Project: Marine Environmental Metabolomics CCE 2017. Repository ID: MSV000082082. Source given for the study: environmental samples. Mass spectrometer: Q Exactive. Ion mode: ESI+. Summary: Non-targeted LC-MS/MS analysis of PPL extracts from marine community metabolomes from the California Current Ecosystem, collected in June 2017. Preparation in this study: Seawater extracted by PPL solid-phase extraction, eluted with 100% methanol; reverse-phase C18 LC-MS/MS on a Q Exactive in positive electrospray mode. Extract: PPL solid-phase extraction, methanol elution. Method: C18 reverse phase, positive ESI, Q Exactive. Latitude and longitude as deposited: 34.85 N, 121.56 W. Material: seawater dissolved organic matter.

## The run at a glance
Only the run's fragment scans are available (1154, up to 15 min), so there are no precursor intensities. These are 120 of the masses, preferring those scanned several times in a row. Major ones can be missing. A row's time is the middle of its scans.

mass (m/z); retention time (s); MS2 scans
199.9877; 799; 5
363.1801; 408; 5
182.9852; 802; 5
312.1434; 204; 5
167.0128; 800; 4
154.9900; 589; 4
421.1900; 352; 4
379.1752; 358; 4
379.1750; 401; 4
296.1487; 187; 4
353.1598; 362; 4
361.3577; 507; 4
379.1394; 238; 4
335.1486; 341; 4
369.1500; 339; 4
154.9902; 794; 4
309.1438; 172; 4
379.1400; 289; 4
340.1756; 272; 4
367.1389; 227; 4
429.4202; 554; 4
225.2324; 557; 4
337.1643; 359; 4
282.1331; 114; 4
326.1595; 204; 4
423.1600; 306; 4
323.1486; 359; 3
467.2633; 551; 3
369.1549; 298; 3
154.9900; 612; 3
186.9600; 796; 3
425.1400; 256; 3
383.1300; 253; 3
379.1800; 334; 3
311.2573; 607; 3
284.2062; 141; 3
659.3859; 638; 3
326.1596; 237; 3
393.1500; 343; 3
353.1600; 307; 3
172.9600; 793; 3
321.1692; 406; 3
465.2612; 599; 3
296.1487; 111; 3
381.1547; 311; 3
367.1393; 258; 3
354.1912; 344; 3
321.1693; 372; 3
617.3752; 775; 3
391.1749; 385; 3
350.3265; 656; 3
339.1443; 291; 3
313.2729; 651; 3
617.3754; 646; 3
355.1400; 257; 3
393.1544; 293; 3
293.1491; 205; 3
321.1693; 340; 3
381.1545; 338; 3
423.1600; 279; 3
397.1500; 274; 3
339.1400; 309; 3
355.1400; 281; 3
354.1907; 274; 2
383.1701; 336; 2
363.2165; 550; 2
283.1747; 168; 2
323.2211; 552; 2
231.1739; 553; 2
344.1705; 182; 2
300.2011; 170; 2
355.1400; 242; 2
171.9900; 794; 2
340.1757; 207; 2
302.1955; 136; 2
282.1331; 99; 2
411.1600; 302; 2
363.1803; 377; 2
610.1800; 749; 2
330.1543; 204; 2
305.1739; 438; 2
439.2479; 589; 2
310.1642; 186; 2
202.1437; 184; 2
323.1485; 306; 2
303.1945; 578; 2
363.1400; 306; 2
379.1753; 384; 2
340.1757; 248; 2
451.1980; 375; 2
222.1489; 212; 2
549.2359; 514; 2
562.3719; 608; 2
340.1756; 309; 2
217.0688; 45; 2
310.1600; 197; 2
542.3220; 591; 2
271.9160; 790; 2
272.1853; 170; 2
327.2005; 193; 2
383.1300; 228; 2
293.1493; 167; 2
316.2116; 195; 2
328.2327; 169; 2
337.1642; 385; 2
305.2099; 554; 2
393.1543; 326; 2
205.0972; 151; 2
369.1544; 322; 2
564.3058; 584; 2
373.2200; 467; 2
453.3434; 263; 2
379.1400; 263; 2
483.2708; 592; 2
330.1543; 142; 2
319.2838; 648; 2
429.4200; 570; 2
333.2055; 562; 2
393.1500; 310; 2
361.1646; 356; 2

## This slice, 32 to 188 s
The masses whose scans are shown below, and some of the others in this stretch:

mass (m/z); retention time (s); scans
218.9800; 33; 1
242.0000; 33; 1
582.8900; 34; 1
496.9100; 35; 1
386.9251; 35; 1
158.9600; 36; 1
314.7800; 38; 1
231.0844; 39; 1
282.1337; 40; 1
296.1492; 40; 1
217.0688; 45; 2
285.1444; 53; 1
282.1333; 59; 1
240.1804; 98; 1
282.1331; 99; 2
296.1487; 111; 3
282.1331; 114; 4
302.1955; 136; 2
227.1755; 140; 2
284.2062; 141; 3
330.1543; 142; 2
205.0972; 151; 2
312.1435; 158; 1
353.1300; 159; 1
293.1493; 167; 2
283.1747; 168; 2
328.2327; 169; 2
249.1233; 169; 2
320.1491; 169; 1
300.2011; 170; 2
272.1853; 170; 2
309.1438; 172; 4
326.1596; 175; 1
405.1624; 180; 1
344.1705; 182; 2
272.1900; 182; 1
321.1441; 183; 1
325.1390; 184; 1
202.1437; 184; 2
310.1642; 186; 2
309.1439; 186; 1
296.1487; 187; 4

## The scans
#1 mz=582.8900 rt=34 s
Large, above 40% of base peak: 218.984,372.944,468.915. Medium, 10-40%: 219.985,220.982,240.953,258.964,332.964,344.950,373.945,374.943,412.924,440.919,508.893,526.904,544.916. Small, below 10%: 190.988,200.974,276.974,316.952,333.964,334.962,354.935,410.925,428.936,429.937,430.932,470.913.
Reads as inorganic or metal-containing ion. Confidence 0.80.

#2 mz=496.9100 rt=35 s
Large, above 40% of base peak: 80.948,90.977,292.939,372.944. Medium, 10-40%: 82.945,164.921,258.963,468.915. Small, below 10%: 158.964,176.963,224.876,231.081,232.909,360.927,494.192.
Reads as inorganic or metal-containing ion. Confidence 0.80.

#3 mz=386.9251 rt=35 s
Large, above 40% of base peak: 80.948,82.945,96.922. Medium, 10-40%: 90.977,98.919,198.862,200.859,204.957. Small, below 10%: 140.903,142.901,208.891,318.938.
Reads as inorganic or metal-containing ion. Confidence 0.80.

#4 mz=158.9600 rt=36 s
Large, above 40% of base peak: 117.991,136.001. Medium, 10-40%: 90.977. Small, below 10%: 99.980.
Reads as inorganic or metal-containing ion. A better scan would help confirm this. Confidence 0.78.

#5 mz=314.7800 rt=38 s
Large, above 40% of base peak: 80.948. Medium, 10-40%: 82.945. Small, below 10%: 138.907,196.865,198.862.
Reads as inorganic or metal-containing ion. Confidence 0.80.

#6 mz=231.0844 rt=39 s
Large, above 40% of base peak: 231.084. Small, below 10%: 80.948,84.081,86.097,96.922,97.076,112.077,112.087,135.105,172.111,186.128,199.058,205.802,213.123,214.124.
Neutral losses: CH4O to 199.058. Fragments with one fitting formula: 112.087 C5H10N3+, 97.076 C5H9N2+, 84.081 C5H10N+.

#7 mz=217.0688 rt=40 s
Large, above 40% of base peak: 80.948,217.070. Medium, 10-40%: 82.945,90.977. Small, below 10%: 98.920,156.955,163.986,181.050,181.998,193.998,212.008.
Reads as inorganic or metal-containing ion. Confidence 0.80.

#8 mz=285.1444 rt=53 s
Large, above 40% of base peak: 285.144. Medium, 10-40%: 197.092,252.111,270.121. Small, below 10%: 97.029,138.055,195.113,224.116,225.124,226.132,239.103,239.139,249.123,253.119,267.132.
[M+H]+ of C13H20N2O5, probably Palythene, CC=CNC1=C(OC)C(=NCC(=O)O)CC(O)(CO)C1. Confidence 0.76. Class: Carboxylic acids and derivatives.
Chance of each structure for C13H20N2O5 [M+H]+:
Palythene, CC=CNC1=C(OC)C(=NCC(=O)O)CC(O)(CO)C1, p=76%
not listed, p=24%
Peak formulas, by exact mass:
m/z 285.144 C13H21N2O5+ (precursor)
m/z 270.121 C12H18N2O5+•
m/z 253.119 C12H17N2O4+ loss of CH4O
m/z 252.111 C12H16N2O4+•
m/z 249.123 C13H17N2O3+ loss of 2 H2O
m/z 239.139 C12H19N2O3+ loss of CH2O2
m/z 239.103 C11H15N2O4+ loss of C2H6O
m/z 226.132 C11H18N2O3+•
m/z 225.124 C11H17N2O3+ loss of C2H4O2
m/z 224.116 C11H16N2O3+•
m/z 197.092 C9H13N2O3+ loss of C4H8O2
m/z 195.113 C10H15N2O2+ loss of C3H6O3
m/z 138.055 C7H8NO2+ loss of C6H13NO3
m/z 97.029 C5H5O2+ loss of C8H16N2O3

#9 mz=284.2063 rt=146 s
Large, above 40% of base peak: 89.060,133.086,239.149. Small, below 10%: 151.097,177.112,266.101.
Tentatively 3,6,9,12,15-Pentaoxaheptadecan-1-ol, CCOCCOCCOCCOCCOCCO (C12H26O6, [M+NH4]+). Confidence 0.54.
Chance of each structure for C12H26O6 [M+NH4]+:
3,6,9,12,15-Pentaoxaheptadecan-1-ol, CCOCCOCCOCCOCCOCCO, p=54%
not listed, p=46%
Peak formulas, by exact mass:
m/z 239.149 C10H23O6+ loss of C2H7N
m/z 151.097 C6H15O4+ loss of C6H15NO2
m/z 133.086 C6H13O3+
m/z 89.060 C4H9O2+

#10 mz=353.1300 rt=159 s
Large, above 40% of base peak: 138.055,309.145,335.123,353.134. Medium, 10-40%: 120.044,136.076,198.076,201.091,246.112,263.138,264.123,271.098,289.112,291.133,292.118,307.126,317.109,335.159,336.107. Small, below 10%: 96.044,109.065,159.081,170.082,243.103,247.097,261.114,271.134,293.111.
Reads as calcium adduct ion (CaC16H26N2O2Cl+). A better scan would help confirm this. Confidence 0.69.

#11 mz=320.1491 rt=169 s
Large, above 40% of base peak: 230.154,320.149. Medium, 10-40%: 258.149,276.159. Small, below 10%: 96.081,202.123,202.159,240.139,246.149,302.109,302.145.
Likely formula C17H21NO5 ([M+H]+, ion C17H22NO5+). Confidence 0.88.
Peak formulas, by exact mass:
m/z 320.149 C17H22NO5+ (precursor)
m/z 276.159 C16H22NO3+ loss of CO2
m/z 258.149 C16H20NO2+ loss of CH2O3
m/z 246.149 C15H20NO2+ loss of C2H2O3
m/z 240.139 C16H18NO+ loss of CH4O4
m/z 230.154 C15H20NO+ loss of C2H2O4
m/z 202.159 C14H20N+ loss of C3H2O5
m/z 202.123 C13H16NO+ loss of C4H6O4
m/z 96.081 C6H10N+

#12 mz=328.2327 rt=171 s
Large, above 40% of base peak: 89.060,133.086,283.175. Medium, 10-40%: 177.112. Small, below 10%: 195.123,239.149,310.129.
Tentatively CCOCCOCCOCCOCCOCCOCCO (C14H30O7, [M+NH4]+). Confidence 0.63.
Chance of each structure for C14H30O7 [M+NH4]+:
CCOCCOCCOCCOCCOCCOCCO, p=63%
not listed, p=37%
Peak formulas, by exact mass:
m/z 283.175 C12H27O7+ loss of C2H7N
m/z 239.149 C10H23O6+ loss of C4H11NO
m/z 195.123 C8H19O5+ loss of C6H15NO2
m/z 177.112 C8H17O4+
m/z 133.086 C6H13O3+
m/z 89.060 C4H9O2+

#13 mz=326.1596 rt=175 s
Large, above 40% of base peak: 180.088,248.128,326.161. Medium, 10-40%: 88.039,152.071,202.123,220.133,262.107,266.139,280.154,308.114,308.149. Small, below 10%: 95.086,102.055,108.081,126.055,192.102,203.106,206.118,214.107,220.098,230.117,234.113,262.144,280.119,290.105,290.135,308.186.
Likely formula C16H23NO6 ([M+H]+, ion C16H24NO6+). Confidence 0.76. Class: Carboxylic acids and derivatives.
Peak formulas, by exact mass:
m/z 326.161 C16H24NO6+ (precursor)
m/z 308.149 C16H22NO5+ loss of H2O
m/z 280.154 C15H22NO4+ loss of CH2O2
m/z 280.119 C14H18NO5+ loss of C2H6O
m/z 266.139 C14H20NO4+ loss of C2H4O2
m/z 262.144 C15H20NO3+ loss of CH2O2 + H2O
m/z 262.107 C14H16NO4+
m/z 248.128 C14H18NO3+ loss of C2H6O3
m/z 234.113 C13H16NO3+ loss of C3H8O3
m/z 230.117 C14H16NO2+
m/z 220.133 C13H18NO2+ loss of C3H6O4
m/z 220.098 C12H14NO3+ loss of C4H10O3
m/z 214.107 C10H16NO4+ loss of C6H8O2
m/z 206.118 C12H16NO2+ loss of C4H8O4
m/z 202.123 C13H16NO+ loss of C3H8O5
m/z 192.102 C11H14NO2+ loss of C5H10O4
m/z 152.071 C8H10NO2+ loss of C8H14O4
m/z 126.055 C6H8NO2+
m/z 108.081 C7H10N+
m/z 102.055 C4H8NO2+
m/z 95.086 C7H11+
m/z 88.039 C3H6NO2+

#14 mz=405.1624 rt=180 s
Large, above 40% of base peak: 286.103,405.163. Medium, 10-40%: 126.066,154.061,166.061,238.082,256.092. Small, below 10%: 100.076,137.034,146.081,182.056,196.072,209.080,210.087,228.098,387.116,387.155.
Fragments with one fitting formula: 154.061 C6H8N3O2+, 146.081 C6H12NO3+, 126.066 C5H8N3O+, 100.076 C5H10NO+. Tentative formulas, best first: C15H25N4O9+, score 0.16; C16H21N8O5+, score 0.15.

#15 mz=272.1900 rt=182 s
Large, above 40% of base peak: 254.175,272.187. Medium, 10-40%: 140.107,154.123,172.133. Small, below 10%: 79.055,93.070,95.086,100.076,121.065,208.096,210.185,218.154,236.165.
No annotation.

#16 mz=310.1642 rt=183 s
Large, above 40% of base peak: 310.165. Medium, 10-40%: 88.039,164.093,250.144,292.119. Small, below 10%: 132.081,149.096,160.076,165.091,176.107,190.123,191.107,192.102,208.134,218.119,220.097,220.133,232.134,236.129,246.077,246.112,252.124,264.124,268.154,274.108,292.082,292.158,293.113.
Tentative composition C16H24NO5+. A better scan would help confirm this. Confidence 0.69.
Peak formulas, by exact mass:
m/z 310.165 C16H24NO5+ (precursor)
m/z 268.154 C14H22NO4+ loss of C2H2O
m/z 264.124 C14H18NO4+ loss of C2H6O
m/z 252.124 C13H18NO4+ loss of C3H6O
m/z 250.144 C14H20NO3+ loss of C2H4O2
m/z 246.112 C14H16NO3+
m/z 236.129 C13H18NO3+ loss of C3H6O2
m/z 232.134 C14H18NO2+ loss of C2H6O3
m/z 220.133 C13H18NO2+ loss of C3H6O3
m/z 220.097 C12H14NO3+ loss of C4H10O2
m/z 208.134 C12H18NO2+ loss of C4H6O3
m/z 192.102 C11H14NO2+ loss of C5H10O3
m/z 191.107 C12H15O2+ loss of C4H9NO3
m/z 190.123 C12H16NO+ loss of C4H8O4
m/z 176.107 C11H14NO+ loss of C5H10O4
m/z 165.091 C10H13O2+ loss of C6H11NO3
m/z 160.076 C10H10NO+ loss of C6H14O4
m/z 149.096 C10H13O+ loss of C6H11NO4
m/z 132.081 C9H10N+ loss of C7H14O5
m/z 88.039 C3H6NO2+

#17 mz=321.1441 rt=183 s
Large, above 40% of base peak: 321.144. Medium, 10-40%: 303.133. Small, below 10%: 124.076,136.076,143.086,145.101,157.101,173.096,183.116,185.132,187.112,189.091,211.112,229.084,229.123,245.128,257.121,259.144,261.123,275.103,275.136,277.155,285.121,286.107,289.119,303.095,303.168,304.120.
Composition C16H21N2O5+; not identified further. A better scan would help confirm this. Confidence 0.94.
Peak formulas, by exact mass:
m/z 321.144 C16H21N2O5+ (precursor)
m/z 303.133 C16H19N2O4+ loss of H2O
m/z 289.119 C15H17N2O4+ loss of CH4O
m/z 286.107 C16H16NO4+ loss of H2O + NH3
m/z 277.155 C15H21N2O3+ loss of CO2
m/z 275.103 C14H15N2O4+ loss of C2H6O
m/z 261.123 C14H17N2O3+ loss of C2H4O2
m/z 259.144 C15H19N2O2+ loss of CH2O3
m/z 245.128 C14H17N2O2+ loss of C2H4O3
m/z 229.123 C15H17O2+ loss of CH4N2O3
m/z 211.112 C15H15O+ loss of CH6N2O4
m/z 189.091 C12H13O2+ loss of C4H8N2O3
m/z 187.112 C13H15O+ loss of C3H6N2O4
m/z 185.132 C14H17+ loss of C2H4N2O5
m/z 183.116 C14H15+ loss of C2H6N2O5
m/z 173.096 C12H13O+ loss of C4H8N2O4
m/z 157.101 C12H13+ loss of C4H8N2O5
m/z 143.086 C11H11+ loss of C5H10N2O5
m/z 136.076 C8H10NO+ loss of C8H11NO4
m/z 124.076 C7H10NO+ loss of C9H11NO4

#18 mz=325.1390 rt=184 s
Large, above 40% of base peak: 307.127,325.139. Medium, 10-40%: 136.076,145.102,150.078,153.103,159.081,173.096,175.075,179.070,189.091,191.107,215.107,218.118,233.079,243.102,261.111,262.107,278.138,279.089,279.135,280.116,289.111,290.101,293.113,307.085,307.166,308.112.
Composition C15H21N2O6+; not identified further. Confidence 0.99.
Peak formulas, by exact mass:
m/z 325.139 C15H21N2O6+ (precursor)
m/z 308.112 C15H18NO6+ loss of NH3
m/z 293.113 C14H17N2O5+ loss of CH4O
m/z 290.101 C15H16NO5+ loss of H2O + NH3
m/z 279.135 C14H19N2O4+ loss of CH2O2
m/z 262.107 C14H16NO4+ loss of CH5NO2
m/z 218.118 C13H16NO2+ loss of C2H5NO4
m/z 215.107 C14H15O2+ loss of CH6N2O4
m/z 191.107 C12H15O2+ loss of C3H6N2O4
m/z 189.091 C12H13O2+ loss of C3H8N2O4
m/z 179.070 C10H11O3+ loss of C5H10N2O3
m/z 175.075 C11H11O2+ loss of C4H10N2O4
m/z 173.096 C12H13O+ loss of C3H8N2O5
m/z 159.081 C11H11O+ loss of C4H10N2O5
m/z 153.103 C8H13N2O+ loss of C7H8O5
m/z 136.076 C8H10NO+ loss of C7H11NO5

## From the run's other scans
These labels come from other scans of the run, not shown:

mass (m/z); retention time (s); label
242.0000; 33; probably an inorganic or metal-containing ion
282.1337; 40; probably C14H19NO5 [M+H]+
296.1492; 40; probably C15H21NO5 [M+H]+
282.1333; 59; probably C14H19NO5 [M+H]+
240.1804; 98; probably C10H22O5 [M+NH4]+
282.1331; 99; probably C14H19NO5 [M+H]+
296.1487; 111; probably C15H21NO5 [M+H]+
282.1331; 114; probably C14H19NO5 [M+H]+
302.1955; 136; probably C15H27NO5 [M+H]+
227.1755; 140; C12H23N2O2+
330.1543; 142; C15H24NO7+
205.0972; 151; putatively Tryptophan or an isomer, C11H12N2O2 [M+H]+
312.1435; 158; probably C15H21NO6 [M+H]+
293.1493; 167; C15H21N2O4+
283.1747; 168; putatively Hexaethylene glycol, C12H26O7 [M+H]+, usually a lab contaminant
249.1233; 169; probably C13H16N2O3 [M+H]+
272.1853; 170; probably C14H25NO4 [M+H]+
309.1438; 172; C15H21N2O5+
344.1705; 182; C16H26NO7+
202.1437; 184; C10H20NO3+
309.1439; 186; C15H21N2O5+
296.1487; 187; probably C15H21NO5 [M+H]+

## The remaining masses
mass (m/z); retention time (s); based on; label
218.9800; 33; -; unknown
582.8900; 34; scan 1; probably an inorganic or metal-containing ion
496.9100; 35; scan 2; probably an inorganic or metal-containing ion
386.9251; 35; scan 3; probably an inorganic or metal-containing ion
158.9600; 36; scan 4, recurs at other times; probably an inorganic or metal-containing ion (perhaps background, or a peak's tail)
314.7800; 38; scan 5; probably an inorganic or metal-containing ion
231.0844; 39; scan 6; unknown
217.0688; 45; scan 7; probably an inorganic or metal-containing ion
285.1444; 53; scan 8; likely Palythene, C13H20N2O5 [M+H]+
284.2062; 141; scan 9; tentatively 3,6,9,12,15-Pentaoxaheptadecan-1-ol, C12H26O6 [M+NH4]+, usually a lab contaminant
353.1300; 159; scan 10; probably a calcium adduct ion
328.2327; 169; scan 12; tentatively CCOCCOCCOCCOCCOCCOCCO, C14H30O7 [M+NH4]+, usually a lab contaminant
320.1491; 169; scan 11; probably C17H21NO5 [M+H]+
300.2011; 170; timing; probably [M+NH4]+ of the molecule that gives 283.1747 (putatively Hexaethylene glycol), usually a lab contaminant
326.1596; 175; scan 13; probably C16H23NO6 [M+H]+
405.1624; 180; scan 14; unknown
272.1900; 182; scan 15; unknown
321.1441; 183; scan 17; probably C16H21N2O5+
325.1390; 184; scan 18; C15H21N2O6+
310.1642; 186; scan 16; tentatively C16H24NO5+

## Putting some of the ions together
- At 168 s, 2 masses probably come from one molecule, putatively Hexaethylene glycol (C12H26O7), usually a lab contaminant: 283.1747 [M+H]+ and 300.2011 [M+NH4]+.